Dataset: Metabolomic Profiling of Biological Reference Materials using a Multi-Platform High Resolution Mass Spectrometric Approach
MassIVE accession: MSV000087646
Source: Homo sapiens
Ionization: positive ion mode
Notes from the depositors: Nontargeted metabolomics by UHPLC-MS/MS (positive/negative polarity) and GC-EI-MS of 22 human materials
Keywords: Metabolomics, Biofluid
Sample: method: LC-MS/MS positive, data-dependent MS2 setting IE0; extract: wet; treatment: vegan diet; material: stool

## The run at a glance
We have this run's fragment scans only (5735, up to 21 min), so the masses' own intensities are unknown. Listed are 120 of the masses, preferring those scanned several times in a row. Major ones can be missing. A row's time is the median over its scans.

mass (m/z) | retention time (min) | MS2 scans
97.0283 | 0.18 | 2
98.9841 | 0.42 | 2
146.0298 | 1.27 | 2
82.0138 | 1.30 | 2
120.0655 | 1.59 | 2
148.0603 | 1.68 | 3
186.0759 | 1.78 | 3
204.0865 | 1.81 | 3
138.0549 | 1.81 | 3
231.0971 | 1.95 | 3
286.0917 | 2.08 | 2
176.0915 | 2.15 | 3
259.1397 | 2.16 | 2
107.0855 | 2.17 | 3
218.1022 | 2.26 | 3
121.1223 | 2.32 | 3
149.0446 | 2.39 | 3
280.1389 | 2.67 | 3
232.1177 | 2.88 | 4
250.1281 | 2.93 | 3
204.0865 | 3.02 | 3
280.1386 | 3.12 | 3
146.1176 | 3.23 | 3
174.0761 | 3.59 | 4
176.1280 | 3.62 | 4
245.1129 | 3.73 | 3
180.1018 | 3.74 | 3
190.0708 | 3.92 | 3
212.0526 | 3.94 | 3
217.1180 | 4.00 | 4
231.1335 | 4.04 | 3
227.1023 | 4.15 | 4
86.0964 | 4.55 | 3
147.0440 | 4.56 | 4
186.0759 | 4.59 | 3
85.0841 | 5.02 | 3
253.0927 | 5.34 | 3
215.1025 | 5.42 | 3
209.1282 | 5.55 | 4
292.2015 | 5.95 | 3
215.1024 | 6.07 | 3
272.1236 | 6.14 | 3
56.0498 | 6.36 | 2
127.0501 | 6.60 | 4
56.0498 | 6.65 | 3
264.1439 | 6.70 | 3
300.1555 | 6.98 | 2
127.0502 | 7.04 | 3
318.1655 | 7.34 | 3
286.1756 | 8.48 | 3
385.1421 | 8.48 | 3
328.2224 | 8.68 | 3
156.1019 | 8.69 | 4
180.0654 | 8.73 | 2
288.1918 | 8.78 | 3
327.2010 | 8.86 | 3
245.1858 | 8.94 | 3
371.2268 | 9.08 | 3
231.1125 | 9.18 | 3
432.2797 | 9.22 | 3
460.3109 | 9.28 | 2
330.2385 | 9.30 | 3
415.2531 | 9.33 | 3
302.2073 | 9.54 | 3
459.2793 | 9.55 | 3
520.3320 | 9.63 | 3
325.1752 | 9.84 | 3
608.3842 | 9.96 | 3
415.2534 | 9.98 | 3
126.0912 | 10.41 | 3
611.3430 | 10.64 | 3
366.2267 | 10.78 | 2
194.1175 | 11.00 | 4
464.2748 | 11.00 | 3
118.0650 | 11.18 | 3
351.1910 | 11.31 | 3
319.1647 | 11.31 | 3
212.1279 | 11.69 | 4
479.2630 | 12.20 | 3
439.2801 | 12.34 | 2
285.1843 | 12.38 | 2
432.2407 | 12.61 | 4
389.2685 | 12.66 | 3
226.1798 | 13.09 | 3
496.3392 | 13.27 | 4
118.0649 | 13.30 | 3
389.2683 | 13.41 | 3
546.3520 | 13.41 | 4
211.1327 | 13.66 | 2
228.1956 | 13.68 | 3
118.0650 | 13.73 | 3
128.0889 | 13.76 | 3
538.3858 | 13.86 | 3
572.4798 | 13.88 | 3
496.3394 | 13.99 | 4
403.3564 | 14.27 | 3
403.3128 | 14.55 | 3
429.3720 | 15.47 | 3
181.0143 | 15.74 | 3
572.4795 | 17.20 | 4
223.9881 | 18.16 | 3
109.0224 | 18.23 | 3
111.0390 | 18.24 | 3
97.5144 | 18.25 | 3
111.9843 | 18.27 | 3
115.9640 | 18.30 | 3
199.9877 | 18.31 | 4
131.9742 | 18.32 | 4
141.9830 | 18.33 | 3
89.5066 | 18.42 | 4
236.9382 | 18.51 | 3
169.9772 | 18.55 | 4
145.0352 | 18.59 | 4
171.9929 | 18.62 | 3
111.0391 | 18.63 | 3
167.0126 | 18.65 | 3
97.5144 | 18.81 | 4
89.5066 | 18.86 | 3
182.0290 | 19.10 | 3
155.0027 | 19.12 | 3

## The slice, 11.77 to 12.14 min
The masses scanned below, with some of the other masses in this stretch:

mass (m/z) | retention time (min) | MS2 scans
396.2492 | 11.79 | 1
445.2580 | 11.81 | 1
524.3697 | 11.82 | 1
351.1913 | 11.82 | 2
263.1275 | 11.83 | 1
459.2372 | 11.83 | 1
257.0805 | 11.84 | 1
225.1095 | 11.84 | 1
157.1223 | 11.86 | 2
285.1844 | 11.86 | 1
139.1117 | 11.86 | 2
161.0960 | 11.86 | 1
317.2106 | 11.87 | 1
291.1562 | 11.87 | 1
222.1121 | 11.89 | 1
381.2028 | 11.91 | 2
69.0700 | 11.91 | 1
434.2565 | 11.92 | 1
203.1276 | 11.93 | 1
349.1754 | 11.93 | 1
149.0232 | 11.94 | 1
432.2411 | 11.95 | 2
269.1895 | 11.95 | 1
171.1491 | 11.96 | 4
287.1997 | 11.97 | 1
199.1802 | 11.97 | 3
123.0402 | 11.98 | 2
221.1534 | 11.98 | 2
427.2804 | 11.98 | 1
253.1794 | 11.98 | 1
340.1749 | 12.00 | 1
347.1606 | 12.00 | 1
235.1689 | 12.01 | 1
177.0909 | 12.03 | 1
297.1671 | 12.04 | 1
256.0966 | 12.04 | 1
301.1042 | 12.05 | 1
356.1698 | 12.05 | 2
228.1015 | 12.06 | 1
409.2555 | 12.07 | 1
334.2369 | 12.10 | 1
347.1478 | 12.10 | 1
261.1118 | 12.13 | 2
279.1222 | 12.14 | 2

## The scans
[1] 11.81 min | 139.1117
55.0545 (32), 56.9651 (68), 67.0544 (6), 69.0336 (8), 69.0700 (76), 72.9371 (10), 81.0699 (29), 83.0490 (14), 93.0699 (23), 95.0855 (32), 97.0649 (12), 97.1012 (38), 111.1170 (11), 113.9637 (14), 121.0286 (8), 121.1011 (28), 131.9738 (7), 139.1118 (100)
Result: The ion is C9H15O+.
Structure candidates, most likely first:
- Trans,cis-2,6-Nonadienal, CCC=CCCC=CC=O as [M+H]+ 0.10
- 4-Hydroxynonenal, CCCCCC(O)C=CC=O as [M+H-H2O]+ 0.05
- 2-prop-2-enylcyclohexan-1-one, C=CCC1CCCCC1=O as [M+H]+ 0.03
- not listed 0.82
Annotated peaks:
- 139.1118: C9H15O+ (precursor)
- 121.1011: C9H13+ (H2O lost)
- 111.1170: C8H15+ (CO lost)
- 97.1012: C7H13+ (C2H2O lost)
- 97.0649: C6H9O+ (C3H6 lost)
- 95.0855: C7H11+ (C2H4O lost)
- 93.0699: C7H9+ (C2H6O lost)
- 83.0490: C5H7O+ (C4H8 lost)
- 81.0699: C6H9+ (C3H6O lost)
- 69.0700: C5H9+ (C4H6O lost)
- 69.0336: C4H5O+ (C5H10 lost)
- 67.0544: C5H7+ (C4H8O lost)
- 55.0545: C4H7+ (C5H8O lost)

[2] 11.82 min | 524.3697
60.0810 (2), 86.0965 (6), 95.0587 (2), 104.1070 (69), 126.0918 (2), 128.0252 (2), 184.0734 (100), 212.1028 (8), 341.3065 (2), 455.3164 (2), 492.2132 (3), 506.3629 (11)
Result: Level 3: LPC 18:0 | C26H54NO7P | [M+H]+.
Annotated peaks:
- 184.0734: C5H15NO4P+
- 104.1070: C5H14NO+
- 86.0965: C5H12N+

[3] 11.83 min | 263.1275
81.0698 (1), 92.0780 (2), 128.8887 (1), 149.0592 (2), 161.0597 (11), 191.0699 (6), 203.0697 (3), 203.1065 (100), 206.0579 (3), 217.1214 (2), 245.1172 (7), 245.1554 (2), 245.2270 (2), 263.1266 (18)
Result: The ion is C15H19O4+.
Annotated peaks:
- 263.1266: C15H19O4+ (precursor)
- 245.1172: C15H17O3+ (H2O lost)
- 203.1065: C13H15O2+ (C2H4O2 lost)
- 191.0699: C11H11O3+ (C4H8O lost)
- 161.0597: C10H9O2+

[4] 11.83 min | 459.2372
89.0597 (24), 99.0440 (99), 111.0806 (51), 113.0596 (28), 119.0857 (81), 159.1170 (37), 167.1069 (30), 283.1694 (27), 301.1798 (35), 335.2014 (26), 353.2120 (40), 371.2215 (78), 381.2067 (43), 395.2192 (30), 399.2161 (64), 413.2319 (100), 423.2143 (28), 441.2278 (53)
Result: The ion is C26H35O7+.
Annotated peaks:
- 441.2278: C26H33O6+ (H2O lost)
- 413.2319: C25H33O5+ (CH2O2 lost)
- 399.2161: C24H31O5+ (C2H4O2 lost)
- 381.2067: C24H29O4+ (C2H6O3 lost)
- 371.2215: C23H31O4+ (C3H4O3 lost)
- 353.2120: C23H29O3+
- 335.2014: C23H27O2+
- 301.1798: C19H25O3+
- 283.1694: C19H23O2+
- 167.1069: C10H15O2+
- 159.1170: C12H15+
- 119.0857: C9H11+
- 113.0596: C6H9O2+
- 111.0806: C7H11O+
- 99.0440: C5H7O2+

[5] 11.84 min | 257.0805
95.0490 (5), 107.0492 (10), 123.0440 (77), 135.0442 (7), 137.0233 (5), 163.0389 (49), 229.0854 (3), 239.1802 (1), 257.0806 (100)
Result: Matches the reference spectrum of Dihydrodaidzein. Formula C15H12O4, ion [M+H]+, structure O=C1c2ccc(O)cc2OCC1c1ccc(O)cc1. Compound class: Isoflavonoids.
Annotated peaks:
- 257.0806: C15H13O4+ (precursor)
- 229.0854: C14H13O3+ (CO lost)
- 163.0389: C9H7O3+ (C6H6O lost)
- 137.0233: C7H5O3+
- 135.0442: C8H7O2+
- 123.0440: C7H7O2+
- 107.0492: C7H7O+
- 95.0490: C6H7O+

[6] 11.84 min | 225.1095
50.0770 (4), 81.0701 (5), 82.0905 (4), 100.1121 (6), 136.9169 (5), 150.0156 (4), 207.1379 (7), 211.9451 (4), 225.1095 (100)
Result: The ion is C10H18NaO4+. Another ion of the same compound would help confirm this.

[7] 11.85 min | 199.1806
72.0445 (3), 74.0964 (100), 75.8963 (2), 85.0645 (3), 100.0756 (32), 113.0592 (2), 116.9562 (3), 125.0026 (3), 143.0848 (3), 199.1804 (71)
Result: Ion C11H23N2O+, likely [M+H]+ of C11H22N2O; structure open. Class: Organic carbonic acids and derivatives.
Structure candidates for C11H22N2O [M+H]+, most likely first:
- 3-cyclohexyl-1,1-diethylurea, CCN(CC)C(=O)NC1CCCCC1 0.20
- not listed 0.80
Annotated peaks:
- 199.1804: C11H23N2O+ (precursor)
- 100.0756: C5H10NO+ (C6H13N lost)
- 74.0964: C4H12N+

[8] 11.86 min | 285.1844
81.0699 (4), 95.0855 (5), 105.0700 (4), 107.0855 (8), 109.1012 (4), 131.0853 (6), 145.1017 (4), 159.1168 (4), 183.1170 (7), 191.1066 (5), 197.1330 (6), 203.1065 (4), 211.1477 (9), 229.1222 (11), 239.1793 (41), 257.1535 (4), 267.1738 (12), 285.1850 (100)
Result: The ion is C19H25O2+.
Annotated peaks:
- 285.1850: C19H25O2+ (precursor)
- 267.1738: C19H23O+ (H2O lost)
- 257.1535: C17H21O2+ (C2H4 lost)
- 239.1793: C18H23+ (CH2O2 lost)
- 229.1222: C15H17O2+ (C4H8 lost)
- 211.1477: C16H19+ (C3H6O2 lost)
- 203.1065: C13H15O2+ (C6H10 lost)
- 197.1330: C15H17+ (C4H8O2 lost)
- 191.1066: C12H15O2+ (C7H10 lost)
- 183.1170: C14H15+
- 159.1168: C12H15+
- 145.1017: C11H13+
- 131.0853: C10H11+
- 109.1012: C8H13+
- 107.0855: C8H11+
- 105.0700: C8H9+
- 95.0855: C7H11+
- 81.0699: C6H9+

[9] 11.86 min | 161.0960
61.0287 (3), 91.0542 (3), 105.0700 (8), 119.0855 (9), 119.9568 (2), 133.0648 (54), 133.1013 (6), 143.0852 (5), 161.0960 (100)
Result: The ion is C11H13O+.
Annotated peaks:
- 161.0960: C11H13O+ (precursor)
- 143.0852: C11H11+ (H2O lost)
- 133.1013: C10H13+ (CO lost)
- 133.0648: C9H9O+ (C2H4 lost)
- 119.0855: C9H11+ (C2H2O lost)
- 105.0700: C8H9+ (C3H4O lost)
- 91.0542: C7H7+ (C4H6O lost)

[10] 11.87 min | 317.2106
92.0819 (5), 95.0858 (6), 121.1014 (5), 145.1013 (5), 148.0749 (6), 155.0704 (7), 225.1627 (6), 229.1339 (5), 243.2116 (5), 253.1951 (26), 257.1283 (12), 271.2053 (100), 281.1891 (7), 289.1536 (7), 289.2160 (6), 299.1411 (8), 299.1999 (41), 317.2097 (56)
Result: Ion C20H29O3+, likely [M+H]+ of C20H28O3; structure open.
Structure candidates for C20H28O3 [M+H]+, most likely first:
- CC12CC34CCC5C6(C)CCCC5(COC6=O)C3C(CC1C4)O2 0.18
- C=C1CC23CCC1CC2C1(C)CCCC2(C)C(=O)OC(C21)C3O 0.03
- C=C1CC23CC1CCC2C1(C)CCCC2(C)C(=O)OC(C21)C3O 0.03
- not listed 0.76
Annotated peaks:
- 317.2097: C20H29O3+ (precursor)
- 299.1999: C20H27O2+ (H2O lost)
- 289.2160: C19H29O2+ (CO lost)
- 281.1891: C20H25O+ (2 H2O lost)
- 271.2053: C19H27O+ (CH2O2 lost)
- 253.1951: C19H25+ (CH2O2 + H2O lost)
- 243.2116: C18H27+ (C2H2O3 lost)
- 155.0704: C8H11O3+
- 145.1013: C11H13+
- 121.1014: C9H13+
- 95.0858: C7H11+

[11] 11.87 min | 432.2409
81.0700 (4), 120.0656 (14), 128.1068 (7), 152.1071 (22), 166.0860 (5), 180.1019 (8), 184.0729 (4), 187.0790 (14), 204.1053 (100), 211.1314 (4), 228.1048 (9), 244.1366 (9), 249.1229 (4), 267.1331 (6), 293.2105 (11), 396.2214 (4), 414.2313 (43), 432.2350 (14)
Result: Ion C21H38NO6S+, likely [M+H]+ of C21H37NO6S; structure open.
Annotated peaks:
- 414.2313: C21H36NO5S+ (H2O lost)
- 396.2214: C21H34NO4S+ (2 H2O lost)
- 293.2105: C18H29O3+
- 244.1366: C12H22NO2S+
- 228.1048: C11H18NO2S+
- 204.1053: C9H18NO2S+
- 187.0790: C9H15O2S+
- 180.1019: C10H14NO2+
- 166.0860: C9H12NO2+
- 152.1071: C9H14NO+
- 128.1068: C7H14NO+
- 120.0656: C4H10NO3+

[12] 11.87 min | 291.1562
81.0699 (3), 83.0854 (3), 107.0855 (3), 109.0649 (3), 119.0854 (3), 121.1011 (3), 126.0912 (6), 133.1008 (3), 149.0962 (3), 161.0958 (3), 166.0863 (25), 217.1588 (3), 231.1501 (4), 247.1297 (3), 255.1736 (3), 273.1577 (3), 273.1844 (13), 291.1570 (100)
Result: Tentative composition C15H24NaO4+. Another ion of the same compound would help confirm this.

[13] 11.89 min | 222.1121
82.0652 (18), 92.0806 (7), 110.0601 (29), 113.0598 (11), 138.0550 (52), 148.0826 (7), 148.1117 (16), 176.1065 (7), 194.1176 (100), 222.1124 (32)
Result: Ion C12H16NO3+, likely [M+H]+ of C12H15NO3; structure open.
Structure candidates for C12H15NO3 [M+H]+, most likely first:
- CCC(C)C1C(=O)OCc2ccc(C=O)n21 0.42
- Cc1ccc(C=O)n1C1C(=O)OC(C)C1C (in silico) 0.03
- not listed 0.55
Annotated peaks:
- 222.1124: C12H16NO3+ (precursor)
- 194.1176: C11H16NO2+ (CO lost)
- 176.1065: C11H14NO+ (CH2O2 lost)
- 148.1117: C10H14N+ (C2H2O3 lost)
- 138.0550: C7H8NO2+ (C5H8O lost)
- 113.0598: C6H9O2+
- 110.0601: C6H8NO+
- 82.0652: C5H8N+

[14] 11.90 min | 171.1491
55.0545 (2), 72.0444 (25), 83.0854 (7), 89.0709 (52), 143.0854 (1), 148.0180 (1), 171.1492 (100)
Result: Ion C9H19N2O+, likely [M+H]+ of C9H18N2O; structure open.
Structure candidates for C9H18N2O [M+H]+, most likely first:
- 3-Cyclohexyl-1,1-dimethylurea, CN(C)C(=O)NC1CCCCC1 0.28
- not listed 0.72
Annotated peaks:
- 171.1492: C9H19N2O+ (precursor)
- 89.0709: C3H9N2O+ (C6H10 lost)
- 83.0854: C6H11+ (C3H8N2O lost)
- 72.0444: C3H6NO+ (C6H13N lost)
- 55.0545: C4H7+

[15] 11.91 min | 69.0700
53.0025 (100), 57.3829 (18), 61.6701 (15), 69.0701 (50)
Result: Tentative composition C5H9+. Possibly formed in the source.

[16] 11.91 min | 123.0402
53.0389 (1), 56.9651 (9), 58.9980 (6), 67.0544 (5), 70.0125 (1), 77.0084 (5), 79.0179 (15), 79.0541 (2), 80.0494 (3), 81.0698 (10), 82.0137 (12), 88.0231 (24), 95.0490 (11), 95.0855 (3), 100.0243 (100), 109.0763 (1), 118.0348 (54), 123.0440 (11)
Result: Reads as magnesium adduct ion (MgC4H7N2O+).

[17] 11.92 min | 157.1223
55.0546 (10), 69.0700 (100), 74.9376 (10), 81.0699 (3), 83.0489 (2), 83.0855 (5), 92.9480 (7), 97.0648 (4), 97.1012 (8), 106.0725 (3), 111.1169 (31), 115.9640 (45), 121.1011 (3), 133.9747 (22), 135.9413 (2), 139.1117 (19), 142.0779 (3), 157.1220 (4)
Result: Ion C9H17O2+, likely [M+H]+ of C9H16O2; structure open. Class: Lactones.
Structure candidates for C9H16O2 [M+H]+, most likely first:
- Delta-nonalactone, CCCCC1CCCC(=O)O1 0.05
- 5-butan-2-yl-3-methyloxolan-2-one, CCC(C)C1CC(C)C(=O)O1 0.04
- 3-methyl-6-propyloxan-2-one, CCCC1CCC(C)C(=O)O1 0.04
- 7-ethyl-3-methyloxepan-2-one, CCC1CCCC(C)C(=O)O1 0.04
- not listed 0.83
Annotated peaks:
- 157.1220: C9H17O2+ (precursor)
- 139.1117: C9H15O+ (H2O lost)
- 111.1169: C8H15+ (CH2O2 lost)
- 97.1012: C7H13+ (C2H4O2 lost)
- 97.0648: C6H9O+ (C3H8O lost)
- 83.0855: C6H11+ (C3H6O2 lost)
- 69.0700: C5H9+ (C4H8O2 lost)
- 55.0546: C4H7+

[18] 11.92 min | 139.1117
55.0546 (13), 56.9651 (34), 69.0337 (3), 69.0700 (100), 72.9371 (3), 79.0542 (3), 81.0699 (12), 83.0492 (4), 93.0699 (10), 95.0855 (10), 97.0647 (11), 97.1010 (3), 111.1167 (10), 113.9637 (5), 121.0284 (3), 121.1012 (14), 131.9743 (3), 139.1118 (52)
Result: Comes out with scan 17, and the two masses fit one molecule, C9H16O2, as [M+H]+ there and [M+H-H2O]+ here. The ion is then C9H15O+.
Annotated peaks:
- 139.1118: C9H15O+ (precursor)
- 121.1012: C9H13+ (H2O lost)
- 111.1167: C8H15+ (CO lost)
- 97.0647: C6H9O+ (C3H6 lost)
- 95.0855: C7H11+ (C2H4O lost)
- 93.0699: C7H9+ (C2H6O lost)
- 81.0699: C6H9+ (C3H6O lost)
- 69.0700: C5H9+ (C4H6O lost)
- 55.0546: C4H7+ (C5H8O lost)

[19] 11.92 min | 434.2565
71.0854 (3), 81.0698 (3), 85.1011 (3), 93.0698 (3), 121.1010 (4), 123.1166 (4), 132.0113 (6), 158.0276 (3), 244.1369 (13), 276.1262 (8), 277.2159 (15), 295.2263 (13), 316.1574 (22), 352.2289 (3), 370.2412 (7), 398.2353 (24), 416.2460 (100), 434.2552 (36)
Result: Ion C21H40NO6S+, likely [M+H]+ of C21H39NO6S; structure open.
Annotated peaks:
- 434.2552: C21H40NO6S+ (precursor)
- 416.2460: C21H38NO5S+ (H2O lost)
- 398.2353: C21H36NO4S+ (2 H2O lost)
- 370.2412: C20H36NO3S+ (CH2O2 + H2O lost)
- 316.1574: C15H26NO4S+
- 295.2263: C18H31O3+
- 277.2159: C18H29O2+
- 276.1262: C12H22NO4S+
- 244.1369: C12H22NO2S+
- 132.0113: C4H6NO2S+
- 123.1166: C9H15+

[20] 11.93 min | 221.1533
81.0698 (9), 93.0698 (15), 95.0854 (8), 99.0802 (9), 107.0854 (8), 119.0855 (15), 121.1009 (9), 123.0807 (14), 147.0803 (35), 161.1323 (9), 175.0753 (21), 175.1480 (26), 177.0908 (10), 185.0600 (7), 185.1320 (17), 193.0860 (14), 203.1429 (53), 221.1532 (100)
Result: The ion is C14H21O2+.
Annotated peaks:
- 221.1532: C14H21O2+ (precursor)
- 203.1429: C14H19O+ (H2O lost)
- 185.1320: C14H17+ (2 H2O lost)
- 177.0908: C11H13O2+ (C3H8 lost)
- 175.1480: C13H19+ (CH2O2 lost)
- 161.1323: C12H17+ (C2H4O2 lost)
- 147.0803: C10H11O+ (C4H10O lost)
- 123.0807: C8H11O+ (C6H10O lost)
- 121.1009: C9H13+
- 119.0855: C9H11+
- 107.0854: C8H11+
- 99.0802: C6H11O+
- 95.0854: C7H11+
- 93.0698: C7H9+
- 81.0698: C6H9+

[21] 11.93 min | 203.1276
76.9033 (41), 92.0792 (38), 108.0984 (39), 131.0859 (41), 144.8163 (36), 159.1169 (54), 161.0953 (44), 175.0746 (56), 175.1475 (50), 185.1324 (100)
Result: Tentative composition C10H19O4+. A better scan would help confirm this.

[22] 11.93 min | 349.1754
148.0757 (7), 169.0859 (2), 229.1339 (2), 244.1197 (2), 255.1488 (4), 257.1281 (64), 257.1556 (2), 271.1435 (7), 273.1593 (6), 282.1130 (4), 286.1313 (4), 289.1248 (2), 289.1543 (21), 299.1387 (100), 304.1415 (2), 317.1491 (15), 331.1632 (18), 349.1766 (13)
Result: Ion C18H25N2O5+, likely [M+H]+ of C18H24N2O5; structure open.
Annotated peaks:
- 349.1766: C18H25N2O5+ (precursor)
- 317.1491: C17H21N2O4+ (CH4O lost)
- 299.1387: C17H19N2O3+
- 289.1543: C16H21N2O3+ (C2H4O2 lost)
- 282.1130: C17H16NO3+
- 273.1593: C16H21N2O2+ (C2H4O3 lost)
- 271.1435: C16H19N2O2+ (C2H6O3 lost)
- 257.1281: C15H17N2O2+ (C3H8O3 lost)
- 148.0757: C9H10NO+

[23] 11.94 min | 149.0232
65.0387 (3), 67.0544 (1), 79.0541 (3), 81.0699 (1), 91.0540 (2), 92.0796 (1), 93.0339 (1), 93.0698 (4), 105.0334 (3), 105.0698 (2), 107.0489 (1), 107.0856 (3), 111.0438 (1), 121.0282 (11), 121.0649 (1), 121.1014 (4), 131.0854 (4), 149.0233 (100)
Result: The ion is C8H5O3+.

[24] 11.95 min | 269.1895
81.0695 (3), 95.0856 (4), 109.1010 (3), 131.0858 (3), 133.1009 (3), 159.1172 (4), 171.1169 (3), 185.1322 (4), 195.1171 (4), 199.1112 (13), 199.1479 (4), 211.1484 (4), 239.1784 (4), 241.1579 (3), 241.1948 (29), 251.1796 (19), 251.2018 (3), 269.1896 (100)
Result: The ion is C19H25O+.
Annotated peaks:
- 269.1896: C19H25O+ (precursor)
- 251.1796: C19H23+ (H2O lost)
- 241.1948: C18H25+ (CO lost)
- 241.1579: C17H21O+ (C2H4 lost)
- 239.1784: C18H23+ (CH2O lost)
- 211.1484: C16H19+ (C3H6O lost)
- 199.1479: C15H19+ (C4H6O lost)
- 199.1112: C14H15O+ (C5H10 lost)
- 195.1171: C15H15+ (C4H10O lost)
- 185.1322: C14H17+ (C5H8O lost)
- 171.1169: C13H15+ (C6H10O lost)
- 159.1172: C12H15+
- 133.1009: C10H13+
- 131.0858: C10H11+
- 109.1010: C8H13+
- 95.0856: C7H11+
- 81.0695: C6H9+

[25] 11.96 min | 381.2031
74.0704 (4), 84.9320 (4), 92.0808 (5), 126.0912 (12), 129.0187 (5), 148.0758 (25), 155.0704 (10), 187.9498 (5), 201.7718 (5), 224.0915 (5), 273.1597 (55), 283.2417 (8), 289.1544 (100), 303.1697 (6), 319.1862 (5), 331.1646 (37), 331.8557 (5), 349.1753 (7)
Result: Small ions: 155.0704 C8H11O3+, 126.0912 C7H12NO+. Formula candidates: C19H29N2O6+, score 0.12. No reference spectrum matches.

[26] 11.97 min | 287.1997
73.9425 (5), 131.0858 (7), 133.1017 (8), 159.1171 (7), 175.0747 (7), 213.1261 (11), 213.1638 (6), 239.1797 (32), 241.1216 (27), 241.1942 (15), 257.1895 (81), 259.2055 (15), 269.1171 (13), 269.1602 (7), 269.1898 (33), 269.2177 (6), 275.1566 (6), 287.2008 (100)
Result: The ion is C19H27O2+.
Annotated peaks:
- 287.2008: C19H27O2+ (precursor)
- 269.1898: C19H25O+ (H2O lost)
- 259.2055: C18H27O+ (CO lost)
- 257.1895: C18H25O+ (CH2O lost)
- 241.1942: C18H25+ (CH2O2 lost)
- 239.1797: C18H23+ (CH4O2 lost)
- 213.1638: C16H21+ (C3H6O2 lost)
- 175.0747: C11H11O2+
- 159.1171: C12H15+
- 133.1017: C10H13+
- 131.0858: C10H11+

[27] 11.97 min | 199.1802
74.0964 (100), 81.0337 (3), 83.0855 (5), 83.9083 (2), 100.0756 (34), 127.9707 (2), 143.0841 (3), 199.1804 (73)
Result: Ion C11H23N2O+, likely [M+H]+ of C11H22N2O; structure open. Class: Organic carbonic acids and derivatives.
Structure candidates for C11H22N2O [M+H]+, most likely first:
- 3-cyclohexyl-1,1-diethylurea, CCN(CC)C(=O)NC1CCCCC1 0.20
- not listed 0.80
Annotated peaks:
- 199.1804: C11H23N2O+ (precursor)
- 100.0756: C5H10NO+ (C6H13N lost)
- 83.0855: C6H11+
- 74.0964: C4H12N+

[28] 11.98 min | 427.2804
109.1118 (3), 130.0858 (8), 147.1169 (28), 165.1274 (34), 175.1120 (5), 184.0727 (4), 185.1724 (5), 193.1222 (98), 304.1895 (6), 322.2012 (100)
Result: Ion C22H39N2O6+, likely [M+NH4]+ of C22H35NO6; structure open.
Annotated peaks:
- 322.2012: C18H28NO4+
- 193.1222: C12H17O2+
- 175.1120: C12H15O+
- 165.1274: C11H17O+
- 147.1169: C11H15+
- 130.0858: C6H12NO2+

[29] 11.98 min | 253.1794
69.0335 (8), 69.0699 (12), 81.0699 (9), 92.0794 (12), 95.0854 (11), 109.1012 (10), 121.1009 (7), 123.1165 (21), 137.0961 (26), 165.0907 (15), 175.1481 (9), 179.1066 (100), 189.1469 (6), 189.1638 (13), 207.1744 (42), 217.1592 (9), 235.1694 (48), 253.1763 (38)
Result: Ion C15H25O3+, likely [M+H]+ of C15H24O3; structure open.
Annotated peaks:
- 235.1694: C15H23O2+ (H2O lost)
- 217.1592: C15H21O+ (2 H2O lost)
- 207.1744: C14H23O+ (CH2O2 lost)
- 189.1638: C14H21+ (CH2O2 + H2O lost)
- 179.1066: C11H15O2+ (C4H10O lost)
- 175.1481: C13H19+ (C2H6O3 lost)
- 165.0907: C10H13O2+ (C5H12O lost)
- 137.0961: C9H13O+
- 123.1165: C9H15+
- 121.1009: C9H13+
- 109.1012: C8H13+
- 95.0854: C7H11+
- 81.0699: C6H9+
- 69.0699: C5H9+
- 69.0335: C4H5O+

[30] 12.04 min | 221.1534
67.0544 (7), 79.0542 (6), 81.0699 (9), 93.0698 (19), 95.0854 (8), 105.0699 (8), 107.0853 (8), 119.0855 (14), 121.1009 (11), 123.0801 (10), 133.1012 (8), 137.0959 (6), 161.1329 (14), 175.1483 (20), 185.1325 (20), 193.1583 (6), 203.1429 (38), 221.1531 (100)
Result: The ion is C14H21O2+.
Annotated peaks:
- 221.1531: C14H21O2+ (precursor)
- 203.1429: C14H19O+ (H2O lost)
- 193.1583: C13H21O+ (CO lost)
- 185.1325: C14H17+ (2 H2O lost)
- 175.1483: C13H19+ (CH2O2 lost)
- 161.1329: C12H17+ (C2H4O2 lost)
- 137.0959: C9H13O+ (C5H8O lost)
- 133.1012: C10H13+ (C4H8O2 lost)
- 123.0801: C8H11O+ (C6H10O lost)
- 121.1009: C9H13+
- 119.0855: C9H11+
- 107.0853: C8H11+
- 105.0699: C8H9+
- 95.0854: C7H11+
- 93.0698: C7H9+
- 81.0699: C6H9+
- 79.0542: C6H7+
- 67.0544: C5H7+

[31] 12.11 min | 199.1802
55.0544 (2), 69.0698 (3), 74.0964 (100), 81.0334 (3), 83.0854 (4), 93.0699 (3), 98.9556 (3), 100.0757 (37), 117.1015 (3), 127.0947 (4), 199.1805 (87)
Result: Ion C11H23N2O+, likely [M+H]+ of C11H22N2O; structure open. Class: Organic carbonic acids and derivatives.
Structure candidates for C11H22N2O [M+H]+, most likely first:
- 3-cyclohexyl-1,1-diethylurea, CCN(CC)C(=O)NC1CCCCC1 0.20
- not listed 0.80
Annotated peaks:
- 199.1805: C11H23N2O+ (precursor)
- 100.0757: C5H10NO+ (C6H13N lost)
- 74.0964: C4H12N+

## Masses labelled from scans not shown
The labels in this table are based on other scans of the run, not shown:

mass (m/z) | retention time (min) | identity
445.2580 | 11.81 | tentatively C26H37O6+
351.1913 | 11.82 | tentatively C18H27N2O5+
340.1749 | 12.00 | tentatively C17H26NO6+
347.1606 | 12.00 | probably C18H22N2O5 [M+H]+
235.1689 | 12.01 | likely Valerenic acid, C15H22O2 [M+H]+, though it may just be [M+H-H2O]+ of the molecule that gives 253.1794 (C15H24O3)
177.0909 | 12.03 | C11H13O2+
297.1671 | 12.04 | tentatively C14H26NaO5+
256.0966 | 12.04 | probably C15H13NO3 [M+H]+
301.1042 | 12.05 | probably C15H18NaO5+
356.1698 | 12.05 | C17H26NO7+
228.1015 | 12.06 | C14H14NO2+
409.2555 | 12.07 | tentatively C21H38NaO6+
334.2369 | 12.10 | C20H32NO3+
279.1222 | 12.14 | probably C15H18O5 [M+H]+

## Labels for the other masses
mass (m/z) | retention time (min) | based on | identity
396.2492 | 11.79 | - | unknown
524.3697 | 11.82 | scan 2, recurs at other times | LPC 18:0, C26H54NO7P [M+H]+ (perhaps background, or a peak's tail)
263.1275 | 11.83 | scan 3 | C15H19O4+
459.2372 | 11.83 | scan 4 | C26H35O7+
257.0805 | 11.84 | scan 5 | putatively Dihydrodaidzein, C15H12O4 [M+H]+
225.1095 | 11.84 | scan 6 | probably C10H18NaO4+
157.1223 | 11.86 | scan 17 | probably C9H16O2 [M+H]+
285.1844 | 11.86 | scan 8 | C19H25O2+
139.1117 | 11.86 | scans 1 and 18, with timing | probably [M+H-H2O]+ of the molecule that gives 157.1223 (C9H16O2)
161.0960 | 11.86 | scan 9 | C11H13O+
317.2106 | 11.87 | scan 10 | probably C20H28O3 [M+H]+
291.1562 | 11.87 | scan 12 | tentatively C15H24NaO4+
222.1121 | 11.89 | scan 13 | probably C12H15NO3 [M+H]+
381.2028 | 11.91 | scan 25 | unknown
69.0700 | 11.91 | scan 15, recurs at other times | tentatively C5H9+ (perhaps background, or a peak's tail)
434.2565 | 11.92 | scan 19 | probably C21H39NO6S [M+H]+
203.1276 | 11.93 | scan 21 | tentatively C10H19O4+
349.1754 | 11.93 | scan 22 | probably C18H24N2O5 [M+H]+
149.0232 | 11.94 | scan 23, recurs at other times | probably C8H5O3+ (perhaps background, or a peak's tail)
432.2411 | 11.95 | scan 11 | probably C21H37NO6S [M+H]+
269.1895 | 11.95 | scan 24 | C19H25O+
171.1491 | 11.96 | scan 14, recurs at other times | probably C9H18N2O [M+H]+ (perhaps background, or a peak's tail)
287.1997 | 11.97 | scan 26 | C19H27O2+
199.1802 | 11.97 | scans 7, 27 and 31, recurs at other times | probably C11H22N2O [M+H]+ (perhaps background, or a peak's tail)
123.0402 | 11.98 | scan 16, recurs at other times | probably a magnesium adduct ion (perhaps background, or a peak's tail)
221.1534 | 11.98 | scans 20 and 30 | C14H21O2+
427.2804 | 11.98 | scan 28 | probably C22H35NO6 [M+NH4]+
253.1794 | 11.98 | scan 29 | probably C15H24O3 [M+H]+
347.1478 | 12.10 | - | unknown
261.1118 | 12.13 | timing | probably [M+H-H2O]+ of the molecule that gives 279.1222 (C15H18O5)

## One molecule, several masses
- At 11.86 min, 2 masses probably come from one molecule, C9H16O2: 157.1223 [M+H]+ and 139.1117 [M+H-H2O]+.
- At 12.14 min, 2 masses probably come from one molecule, C15H18O5: 279.1222 [M+H]+ and 261.1118 [M+H-H2O]+.